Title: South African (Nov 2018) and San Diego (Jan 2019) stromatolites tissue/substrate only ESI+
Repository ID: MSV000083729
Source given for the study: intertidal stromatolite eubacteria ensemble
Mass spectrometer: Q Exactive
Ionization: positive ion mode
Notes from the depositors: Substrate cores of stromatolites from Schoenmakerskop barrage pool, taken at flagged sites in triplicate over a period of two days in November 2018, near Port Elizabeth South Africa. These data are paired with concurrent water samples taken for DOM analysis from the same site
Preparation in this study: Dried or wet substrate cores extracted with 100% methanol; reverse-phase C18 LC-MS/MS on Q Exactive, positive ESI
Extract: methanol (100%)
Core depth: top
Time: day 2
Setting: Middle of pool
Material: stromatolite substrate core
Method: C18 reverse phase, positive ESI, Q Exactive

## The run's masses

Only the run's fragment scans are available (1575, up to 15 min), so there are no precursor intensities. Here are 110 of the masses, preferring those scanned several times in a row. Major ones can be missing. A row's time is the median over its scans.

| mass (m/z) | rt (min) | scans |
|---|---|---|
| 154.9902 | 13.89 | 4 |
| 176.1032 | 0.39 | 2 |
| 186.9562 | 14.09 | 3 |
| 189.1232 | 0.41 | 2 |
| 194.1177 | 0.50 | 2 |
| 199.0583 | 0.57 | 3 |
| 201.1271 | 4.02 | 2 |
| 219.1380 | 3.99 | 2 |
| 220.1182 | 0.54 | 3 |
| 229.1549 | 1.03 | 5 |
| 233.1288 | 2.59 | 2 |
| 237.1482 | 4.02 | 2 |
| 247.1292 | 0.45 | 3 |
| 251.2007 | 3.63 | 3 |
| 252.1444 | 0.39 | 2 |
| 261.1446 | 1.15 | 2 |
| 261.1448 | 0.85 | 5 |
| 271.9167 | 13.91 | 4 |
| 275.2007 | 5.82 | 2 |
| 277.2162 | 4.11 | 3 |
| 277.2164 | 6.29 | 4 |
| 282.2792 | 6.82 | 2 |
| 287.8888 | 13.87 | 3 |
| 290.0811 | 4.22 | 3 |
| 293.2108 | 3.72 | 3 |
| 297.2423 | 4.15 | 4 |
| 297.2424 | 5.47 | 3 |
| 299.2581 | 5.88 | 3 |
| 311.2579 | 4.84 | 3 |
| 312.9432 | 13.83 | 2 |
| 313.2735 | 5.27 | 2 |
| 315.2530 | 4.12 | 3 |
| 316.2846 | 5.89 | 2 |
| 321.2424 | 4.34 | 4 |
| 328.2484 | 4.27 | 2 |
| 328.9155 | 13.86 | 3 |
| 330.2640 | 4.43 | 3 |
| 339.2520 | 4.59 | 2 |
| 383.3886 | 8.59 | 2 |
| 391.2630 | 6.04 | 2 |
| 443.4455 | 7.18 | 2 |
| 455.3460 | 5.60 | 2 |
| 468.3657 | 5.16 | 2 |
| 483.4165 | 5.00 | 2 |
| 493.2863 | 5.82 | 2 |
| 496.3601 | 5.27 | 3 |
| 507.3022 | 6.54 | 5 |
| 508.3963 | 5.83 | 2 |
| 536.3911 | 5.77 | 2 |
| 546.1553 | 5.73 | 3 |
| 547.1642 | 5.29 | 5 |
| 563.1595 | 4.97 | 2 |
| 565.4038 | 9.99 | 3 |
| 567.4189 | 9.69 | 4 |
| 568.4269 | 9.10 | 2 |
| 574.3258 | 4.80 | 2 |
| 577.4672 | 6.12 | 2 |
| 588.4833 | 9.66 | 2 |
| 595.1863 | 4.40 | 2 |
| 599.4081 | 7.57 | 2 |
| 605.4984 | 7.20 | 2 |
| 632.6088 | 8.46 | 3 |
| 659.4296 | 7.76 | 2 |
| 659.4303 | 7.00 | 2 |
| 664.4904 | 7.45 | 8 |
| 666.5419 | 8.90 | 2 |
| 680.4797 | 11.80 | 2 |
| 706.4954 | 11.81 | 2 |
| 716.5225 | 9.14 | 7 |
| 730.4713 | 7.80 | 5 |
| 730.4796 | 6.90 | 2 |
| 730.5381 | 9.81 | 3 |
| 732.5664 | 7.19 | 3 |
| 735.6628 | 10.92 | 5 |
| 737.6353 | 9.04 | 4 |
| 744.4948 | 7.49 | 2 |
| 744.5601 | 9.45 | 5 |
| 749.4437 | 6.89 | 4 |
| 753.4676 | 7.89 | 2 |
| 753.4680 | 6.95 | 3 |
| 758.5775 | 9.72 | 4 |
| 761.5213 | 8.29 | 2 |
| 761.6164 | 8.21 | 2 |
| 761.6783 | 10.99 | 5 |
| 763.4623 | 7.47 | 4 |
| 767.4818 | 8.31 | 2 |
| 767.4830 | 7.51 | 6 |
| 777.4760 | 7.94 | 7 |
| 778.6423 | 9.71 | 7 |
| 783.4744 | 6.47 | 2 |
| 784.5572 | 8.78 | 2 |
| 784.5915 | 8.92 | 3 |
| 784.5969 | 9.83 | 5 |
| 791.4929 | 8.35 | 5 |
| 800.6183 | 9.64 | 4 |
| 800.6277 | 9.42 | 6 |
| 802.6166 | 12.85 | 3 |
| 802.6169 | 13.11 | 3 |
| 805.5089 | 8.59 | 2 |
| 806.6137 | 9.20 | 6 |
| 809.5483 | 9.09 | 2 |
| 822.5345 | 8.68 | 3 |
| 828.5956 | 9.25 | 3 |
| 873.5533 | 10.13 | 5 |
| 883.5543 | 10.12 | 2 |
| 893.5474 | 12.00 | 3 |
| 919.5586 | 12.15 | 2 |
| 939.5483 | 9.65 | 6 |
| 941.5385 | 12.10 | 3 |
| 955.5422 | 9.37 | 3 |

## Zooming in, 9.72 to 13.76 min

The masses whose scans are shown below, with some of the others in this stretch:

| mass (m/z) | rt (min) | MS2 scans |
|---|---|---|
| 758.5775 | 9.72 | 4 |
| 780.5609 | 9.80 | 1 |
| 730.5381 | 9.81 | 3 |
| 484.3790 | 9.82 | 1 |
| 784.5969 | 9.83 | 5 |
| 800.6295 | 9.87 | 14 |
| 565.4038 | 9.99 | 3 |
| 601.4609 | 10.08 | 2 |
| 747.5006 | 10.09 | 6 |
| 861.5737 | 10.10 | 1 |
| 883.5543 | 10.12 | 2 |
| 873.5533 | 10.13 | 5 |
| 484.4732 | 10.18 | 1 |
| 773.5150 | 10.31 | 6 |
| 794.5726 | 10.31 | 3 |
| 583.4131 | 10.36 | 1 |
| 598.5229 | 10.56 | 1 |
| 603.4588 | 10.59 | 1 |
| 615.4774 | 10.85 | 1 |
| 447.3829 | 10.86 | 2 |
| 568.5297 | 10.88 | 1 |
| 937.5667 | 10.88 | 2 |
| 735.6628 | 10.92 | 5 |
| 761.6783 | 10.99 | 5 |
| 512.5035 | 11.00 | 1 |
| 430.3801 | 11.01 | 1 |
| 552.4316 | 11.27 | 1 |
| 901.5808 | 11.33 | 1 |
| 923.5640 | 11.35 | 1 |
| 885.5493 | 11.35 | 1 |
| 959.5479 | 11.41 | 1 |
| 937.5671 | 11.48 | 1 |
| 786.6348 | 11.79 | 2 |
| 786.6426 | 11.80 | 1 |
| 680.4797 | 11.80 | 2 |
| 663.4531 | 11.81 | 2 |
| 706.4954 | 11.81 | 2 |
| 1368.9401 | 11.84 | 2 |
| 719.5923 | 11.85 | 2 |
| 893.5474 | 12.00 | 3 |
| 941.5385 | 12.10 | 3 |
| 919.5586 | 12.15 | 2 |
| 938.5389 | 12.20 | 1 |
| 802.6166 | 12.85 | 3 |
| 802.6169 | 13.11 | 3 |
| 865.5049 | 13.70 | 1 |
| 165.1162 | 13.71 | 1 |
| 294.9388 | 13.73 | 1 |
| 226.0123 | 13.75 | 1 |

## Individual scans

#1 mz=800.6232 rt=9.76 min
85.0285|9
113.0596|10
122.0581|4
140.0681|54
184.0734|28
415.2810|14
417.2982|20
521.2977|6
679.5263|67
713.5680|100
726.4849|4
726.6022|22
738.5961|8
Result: Small ions: 113.0596 C6H9O2+, 85.0285 C4H5O2+. No confident formula. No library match.

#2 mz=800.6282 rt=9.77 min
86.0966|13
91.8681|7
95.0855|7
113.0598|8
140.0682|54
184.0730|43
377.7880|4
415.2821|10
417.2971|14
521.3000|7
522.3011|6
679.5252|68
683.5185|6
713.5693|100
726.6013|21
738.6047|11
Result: Small ions: 113.0598 C6H9O2+, 95.0855 C7H11+, 86.0966 C5H12N+. No confident formula. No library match.

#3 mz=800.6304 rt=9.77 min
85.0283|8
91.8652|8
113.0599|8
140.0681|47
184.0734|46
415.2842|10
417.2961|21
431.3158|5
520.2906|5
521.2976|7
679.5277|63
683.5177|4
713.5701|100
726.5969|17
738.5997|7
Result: Small ions: 113.0599 C6H9O2+, 85.0283 C4H5O2+. No confident formula. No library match.

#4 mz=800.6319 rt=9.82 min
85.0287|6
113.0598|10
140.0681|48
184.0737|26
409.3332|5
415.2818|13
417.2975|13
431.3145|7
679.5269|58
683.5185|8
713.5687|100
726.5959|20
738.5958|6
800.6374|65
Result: Small ions: 113.0598 C6H9O2+, 85.0287 C4H5O2+. No confident formula. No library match.

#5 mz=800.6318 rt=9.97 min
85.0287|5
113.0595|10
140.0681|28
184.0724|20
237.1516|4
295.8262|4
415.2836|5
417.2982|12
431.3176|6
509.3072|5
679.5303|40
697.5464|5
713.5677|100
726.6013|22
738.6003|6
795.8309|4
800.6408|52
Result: Small ions: 113.0595 C6H9O2+, 85.0287 C4H5O2+. No confident formula. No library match.

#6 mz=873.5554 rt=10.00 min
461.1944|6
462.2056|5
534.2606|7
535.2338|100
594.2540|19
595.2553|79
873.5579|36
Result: Likely formula C54H72N4O6 ([M+H]+, ion C54H73N4O6+). (p = 0.83).
Peaks: 873.5579 C54H73N4O6+ precursor | 595.2553 C34H35N4O6+ | 535.2338 C32H31N4O4+ | 534.2606 C30H36N3O6+ | 462.2056 C31H28NO3+

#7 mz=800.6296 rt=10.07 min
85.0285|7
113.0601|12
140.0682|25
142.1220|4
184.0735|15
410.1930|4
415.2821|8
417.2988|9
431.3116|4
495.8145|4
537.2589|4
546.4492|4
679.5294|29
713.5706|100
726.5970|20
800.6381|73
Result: Small ions: 113.0601 C6H9O2+, 85.0285 C4H5O2+. No confident formula. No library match.

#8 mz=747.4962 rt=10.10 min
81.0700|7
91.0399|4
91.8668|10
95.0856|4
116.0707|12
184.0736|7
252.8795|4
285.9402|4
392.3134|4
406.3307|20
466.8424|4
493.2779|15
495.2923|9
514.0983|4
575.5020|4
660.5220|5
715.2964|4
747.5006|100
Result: Small ions: 116.0707 C5H10NO2+, 95.0856 C7H11+, 81.0700 C6H9+. No confident formula. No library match.

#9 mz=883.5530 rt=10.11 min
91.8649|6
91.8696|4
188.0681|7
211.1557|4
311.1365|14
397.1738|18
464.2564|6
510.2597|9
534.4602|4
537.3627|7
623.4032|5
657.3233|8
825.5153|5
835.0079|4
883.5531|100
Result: Likely formula C50H76N4O8 ([M+Na]+, ion C50H76N4NaO8+). Another ion of the same compound would help confirm this. (p = 0.75).
Peaks: 883.5531 C50H76N4NaO8+ precursor | 657.3233 C35H46N4NaO7+ | 534.4602 C30H61N3NaO3+ | 397.1738 C20H26N2NaO5+ | 311.1365 C16H20N2NaO3+ | 211.1557 C10H19N4O+ | 188.0681 C9H11NNaO2+

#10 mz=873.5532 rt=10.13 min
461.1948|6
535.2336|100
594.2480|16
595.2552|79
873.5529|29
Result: Likely formula C54H72N4O6 ([M+H]+, ion C54H73N4O6+). (p = 0.83).
Peaks: 873.5529 C54H73N4O6+ precursor | 595.2552 C34H35N4O6+ | 594.2480 C34H34N4O6+• | 535.2336 C32H31N4O4+ | 461.1948 C28H29O6+

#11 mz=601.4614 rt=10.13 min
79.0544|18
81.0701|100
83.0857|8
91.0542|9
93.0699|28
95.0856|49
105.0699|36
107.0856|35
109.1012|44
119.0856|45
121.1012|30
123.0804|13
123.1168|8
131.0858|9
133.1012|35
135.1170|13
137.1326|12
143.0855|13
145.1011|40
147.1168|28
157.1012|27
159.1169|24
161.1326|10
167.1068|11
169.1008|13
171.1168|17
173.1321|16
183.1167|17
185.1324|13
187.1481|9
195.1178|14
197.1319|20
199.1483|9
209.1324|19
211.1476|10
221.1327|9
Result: Ranked ion formulas (unconfirmed): C41H61O3+ 0.76. The first would be C41H60O3 as [M+H]+. If C41H61O3+: assigned product ions: 221.1327 C17H17+, 211.1476 C16H19+, 209.1324 C16H17+, 199.1483 C15H19+, 197.1319 C15H17+, 187.1481 C14H19+, 185.1324 C14H17+, 183.1167 C14H15+, 173.1321 C13H17+, 171.1168 C13H15+, 169.1008 C13H13+, 167.1068 C10H15O2+, 161.1326 C12H17+, 159.1169 C12H15+, 157.1012 C12H13+, 147.1168 C11H15+, 145.1011 C11H13+, 143.0855 C11H11+, 137.1326 C10H17+, 135.1170 C10H15+, 133.1012 C10H13+, 131.0858 C10H11+, 123.1168 C9H15+, 123.0804 C8H11O+, 121.1012 C9H13+, 119.0856 C9H11+, 109.1012 C8H13+, 107.0856 C8H11+, 105.0699 C8H9+, 95.0856 C7H11+, 93.0699 C7H9+, 91.0542 C7H7+, 83.0857 C6H11+, 81.0701 C6H9+, 79.0544 C6H7+. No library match.

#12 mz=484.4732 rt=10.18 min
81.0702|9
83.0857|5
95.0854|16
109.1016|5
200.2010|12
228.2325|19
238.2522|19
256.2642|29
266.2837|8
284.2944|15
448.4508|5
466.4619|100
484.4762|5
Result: Probably Cer 30:0;O2, C30H61NO3, as [M+H]+. (p = 0.72).
Peaks: 484.4762 C30H62NO3+ precursor | 466.4619 C30H60NO2+ (loss of H2O) | 448.4508 C30H58NO+ (loss of 2 H2O) | 284.2944 C18H38NO+ | 266.2837 C18H36N+ | 256.2642 C16H34NO+ | 238.2522 C16H32N+ | 228.2325 C14H30NO+ | 200.2010 C12H26NO+ | 109.1016 C8H13+ | 95.0854 C7H11+ | 83.0857 C6H11+ | 81.0702 C6H9+

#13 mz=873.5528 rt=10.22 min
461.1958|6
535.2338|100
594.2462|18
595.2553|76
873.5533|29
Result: Likely formula C54H72N4O6 ([M+H]+, ion C54H73N4O6+). (p = 0.83).
Peaks: 873.5533 C54H73N4O6+ precursor | 595.2553 C34H35N4O6+ | 594.2462 C34H34N4O6+• | 535.2338 C32H31N4O4+

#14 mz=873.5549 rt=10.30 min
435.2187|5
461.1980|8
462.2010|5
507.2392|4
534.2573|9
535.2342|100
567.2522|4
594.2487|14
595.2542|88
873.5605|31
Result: Likely formula C54H72N4O6 ([M+H]+, ion C54H73N4O6+). (p = 0.83).
Peaks: 873.5605 C54H73N4O6+ precursor | 595.2542 C34H35N4O6+ | 594.2487 C34H34N4O6+• | 535.2342 C32H31N4O4+ | 507.2392 C31H31N4O3+ | 462.2010 C26H28N3O5+ | 461.1980 C29H25N4O2+ | 435.2187 C28H27N4O+

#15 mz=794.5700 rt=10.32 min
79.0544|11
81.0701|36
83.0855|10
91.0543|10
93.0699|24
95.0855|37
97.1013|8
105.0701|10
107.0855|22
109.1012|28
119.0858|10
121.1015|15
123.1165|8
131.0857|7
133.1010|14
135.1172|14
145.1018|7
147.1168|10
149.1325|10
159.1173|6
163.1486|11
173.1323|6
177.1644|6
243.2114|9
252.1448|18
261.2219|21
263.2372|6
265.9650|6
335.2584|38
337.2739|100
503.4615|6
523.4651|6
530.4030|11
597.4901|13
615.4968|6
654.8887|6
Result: Ion formula probably C45H81NO8P+. (p = 0.86).
Peaks: 615.4968 C39H67O5+ | 503.4615 C37H59+ | 337.2739 C21H37O3+ | 335.2584 C21H35O3+ | 263.2372 C18H31O+ | 261.2219 C18H29O+ | 243.2114 C18H27+ | 177.1644 C13H21+ | 173.1323 C13H17+ | 163.1486 C12H19+ | 159.1173 C12H15+ | 149.1325 C11H17+ | 147.1168 C11H15+ | 145.1018 C11H13+ | 135.1172 C10H15+ | 133.1010 C10H13+ | 131.0857 C10H11+ | 123.1165 C9H15+ | 121.1015 C9H13+ | 119.0858 C9H11+ | 109.1012 C8H13+ | 107.0855 C8H11+ | 105.0701 C8H9+ | 97.1013 C7H13+ | 95.0855 C7H11+ | 93.0699 C7H9+ | 91.0543 C7H7+ | 83.0855 C6H11+ | 81.0701 C6H9+ | 79.0544 C6H7+

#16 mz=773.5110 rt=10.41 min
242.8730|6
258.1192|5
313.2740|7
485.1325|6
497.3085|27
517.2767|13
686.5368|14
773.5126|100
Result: Ion formula probably C45H74O8P+.

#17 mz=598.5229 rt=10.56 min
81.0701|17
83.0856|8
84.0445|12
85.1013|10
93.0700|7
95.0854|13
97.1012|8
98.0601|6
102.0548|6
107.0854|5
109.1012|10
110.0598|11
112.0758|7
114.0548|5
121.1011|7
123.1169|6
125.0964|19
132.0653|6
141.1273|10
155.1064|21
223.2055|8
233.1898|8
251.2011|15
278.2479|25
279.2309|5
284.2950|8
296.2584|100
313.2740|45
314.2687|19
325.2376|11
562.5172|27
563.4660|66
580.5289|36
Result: Small ions: 155.1064 C9H15O2+, 141.1273 C9H17O+, 132.0653 C5H10NO3+, 125.0964 C8H13O+, 123.1169 C9H15+, 121.1011 C9H13+, 114.0548 C5H8NO2+, 112.0758 C6H10NO+, 110.0598 C6H8NO+, 109.1012 C8H13+, 102.0548 C4H8NO2+, 98.0601 C5H8NO+, 97.1012 C7H13+, 95.0854 C7H11+, 93.0700 C7H9+, 85.1013 C6H13+, 84.0445 C4H6NO+, 83.0856 C6H11+, 81.0701 C6H9+. No confident formula. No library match.

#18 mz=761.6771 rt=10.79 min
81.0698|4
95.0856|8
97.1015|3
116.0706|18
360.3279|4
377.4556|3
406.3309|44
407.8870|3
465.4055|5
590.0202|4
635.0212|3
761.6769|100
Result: Small ions: 116.0706 C5H10NO2+, 97.1015 C7H13+, 95.0856 C7H11+, 81.0698 C6H9+. No confident formula. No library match.

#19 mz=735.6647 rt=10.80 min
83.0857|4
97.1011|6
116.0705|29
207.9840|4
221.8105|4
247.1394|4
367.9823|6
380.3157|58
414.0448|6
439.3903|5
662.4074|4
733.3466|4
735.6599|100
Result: Small ions: 116.0705 C5H10NO2+, 97.1011 C7H13+, 83.0857 C6H11+. No confident formula. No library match.

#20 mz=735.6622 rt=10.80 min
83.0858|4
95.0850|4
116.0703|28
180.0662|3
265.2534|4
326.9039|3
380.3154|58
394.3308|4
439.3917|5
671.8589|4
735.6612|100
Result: Small ions: 116.0703 C5H10NO2+, 95.0850 C7H11+, 83.0858 C6H11+. Ranked ion formulas (unconfirmed): C45H87N2O5+ 0.34. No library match.

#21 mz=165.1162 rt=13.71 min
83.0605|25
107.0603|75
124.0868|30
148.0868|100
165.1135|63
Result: No confident formula. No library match.

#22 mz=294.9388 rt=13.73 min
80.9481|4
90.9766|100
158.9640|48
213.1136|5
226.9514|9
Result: Likely salt cluster ion. (p = 0.80)

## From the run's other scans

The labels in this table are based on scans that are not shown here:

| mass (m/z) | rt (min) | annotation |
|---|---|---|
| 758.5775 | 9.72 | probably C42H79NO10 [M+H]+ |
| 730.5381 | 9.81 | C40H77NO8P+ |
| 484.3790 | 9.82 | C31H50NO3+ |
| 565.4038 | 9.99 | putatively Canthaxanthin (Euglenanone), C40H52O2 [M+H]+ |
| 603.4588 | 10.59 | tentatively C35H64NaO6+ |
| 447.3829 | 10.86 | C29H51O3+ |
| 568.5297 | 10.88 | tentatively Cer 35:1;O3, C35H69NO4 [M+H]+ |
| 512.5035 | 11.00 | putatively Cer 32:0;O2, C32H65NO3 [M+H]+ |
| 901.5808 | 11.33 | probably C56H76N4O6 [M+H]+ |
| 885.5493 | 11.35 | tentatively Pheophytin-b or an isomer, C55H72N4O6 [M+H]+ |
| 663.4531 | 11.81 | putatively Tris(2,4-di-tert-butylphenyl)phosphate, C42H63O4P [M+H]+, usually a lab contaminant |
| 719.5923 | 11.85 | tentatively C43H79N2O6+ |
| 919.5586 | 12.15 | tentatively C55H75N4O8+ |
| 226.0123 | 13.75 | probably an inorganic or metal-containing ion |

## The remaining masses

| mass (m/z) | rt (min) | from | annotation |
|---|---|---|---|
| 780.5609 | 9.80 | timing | probably [M+Na]+ of the molecule that gives 758.5775 (C42H79NO10) |
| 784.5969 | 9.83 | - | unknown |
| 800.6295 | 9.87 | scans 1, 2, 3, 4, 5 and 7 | unknown |
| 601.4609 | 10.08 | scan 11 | unknown |
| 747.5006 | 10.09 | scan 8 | unknown |
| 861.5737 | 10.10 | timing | probably [M+H]+ of the molecule that gives 883.5543 (C50H76N4O8) |
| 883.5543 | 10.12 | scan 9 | probably C50H76N4O8 [M+Na]+ |
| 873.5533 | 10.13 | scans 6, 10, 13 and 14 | probably C54H72N4O6 [M+H]+ |
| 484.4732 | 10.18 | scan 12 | likely Cer 30:0;O2, C30H61NO3 [M+H]+ |
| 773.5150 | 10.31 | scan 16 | tentatively C45H74O8P+ |
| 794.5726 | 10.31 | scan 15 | tentatively C45H81NO8P+ |
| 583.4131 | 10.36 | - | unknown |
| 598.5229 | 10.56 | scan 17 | unknown |
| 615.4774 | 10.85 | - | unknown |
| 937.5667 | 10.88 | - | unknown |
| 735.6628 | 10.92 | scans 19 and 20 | unknown |
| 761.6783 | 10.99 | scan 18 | unknown |
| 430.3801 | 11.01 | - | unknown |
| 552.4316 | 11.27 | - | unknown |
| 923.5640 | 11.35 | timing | probably [M+Na]+ of the molecule that gives 901.5808 (C56H76N4O6) |
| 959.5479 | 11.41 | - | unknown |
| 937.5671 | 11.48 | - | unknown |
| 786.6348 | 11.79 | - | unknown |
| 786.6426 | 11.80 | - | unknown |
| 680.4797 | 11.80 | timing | probably [M+NH4]+ of the molecule that gives 663.4531 (putatively Tris(2,4-di-tert-butylphenyl)phosphate), usually a lab contaminant |
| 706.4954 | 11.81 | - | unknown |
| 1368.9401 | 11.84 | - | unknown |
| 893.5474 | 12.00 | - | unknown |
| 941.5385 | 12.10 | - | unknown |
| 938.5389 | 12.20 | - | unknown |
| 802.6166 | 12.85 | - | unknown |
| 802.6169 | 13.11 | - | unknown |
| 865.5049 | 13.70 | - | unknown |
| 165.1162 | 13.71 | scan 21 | unknown |
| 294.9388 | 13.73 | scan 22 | probably a salt cluster ion |

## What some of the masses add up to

- At 9.72 min, 2 masses probably come from one molecule, C42H79NO10: 758.5775 [M+H]+ and 780.5609 [M+Na]+.
- At 10.12 min, 2 masses probably come from one molecule, C50H76N4O8: 883.5543 [M+Na]+ and 861.5737 [M+H]+.
- At 11.33 min, 2 masses probably come from one molecule, C56H76N4O6: 901.5808 [M+H]+ and 923.5640 [M+Na]+.
- At 11.81 min, 2 masses probably come from one molecule, putatively Tris(2,4-di-tert-butylphenyl)phosphate (C42H63O4P), usually a lab contaminant: 663.4531 [M+H]+ and 680.4797 [M+NH4]+.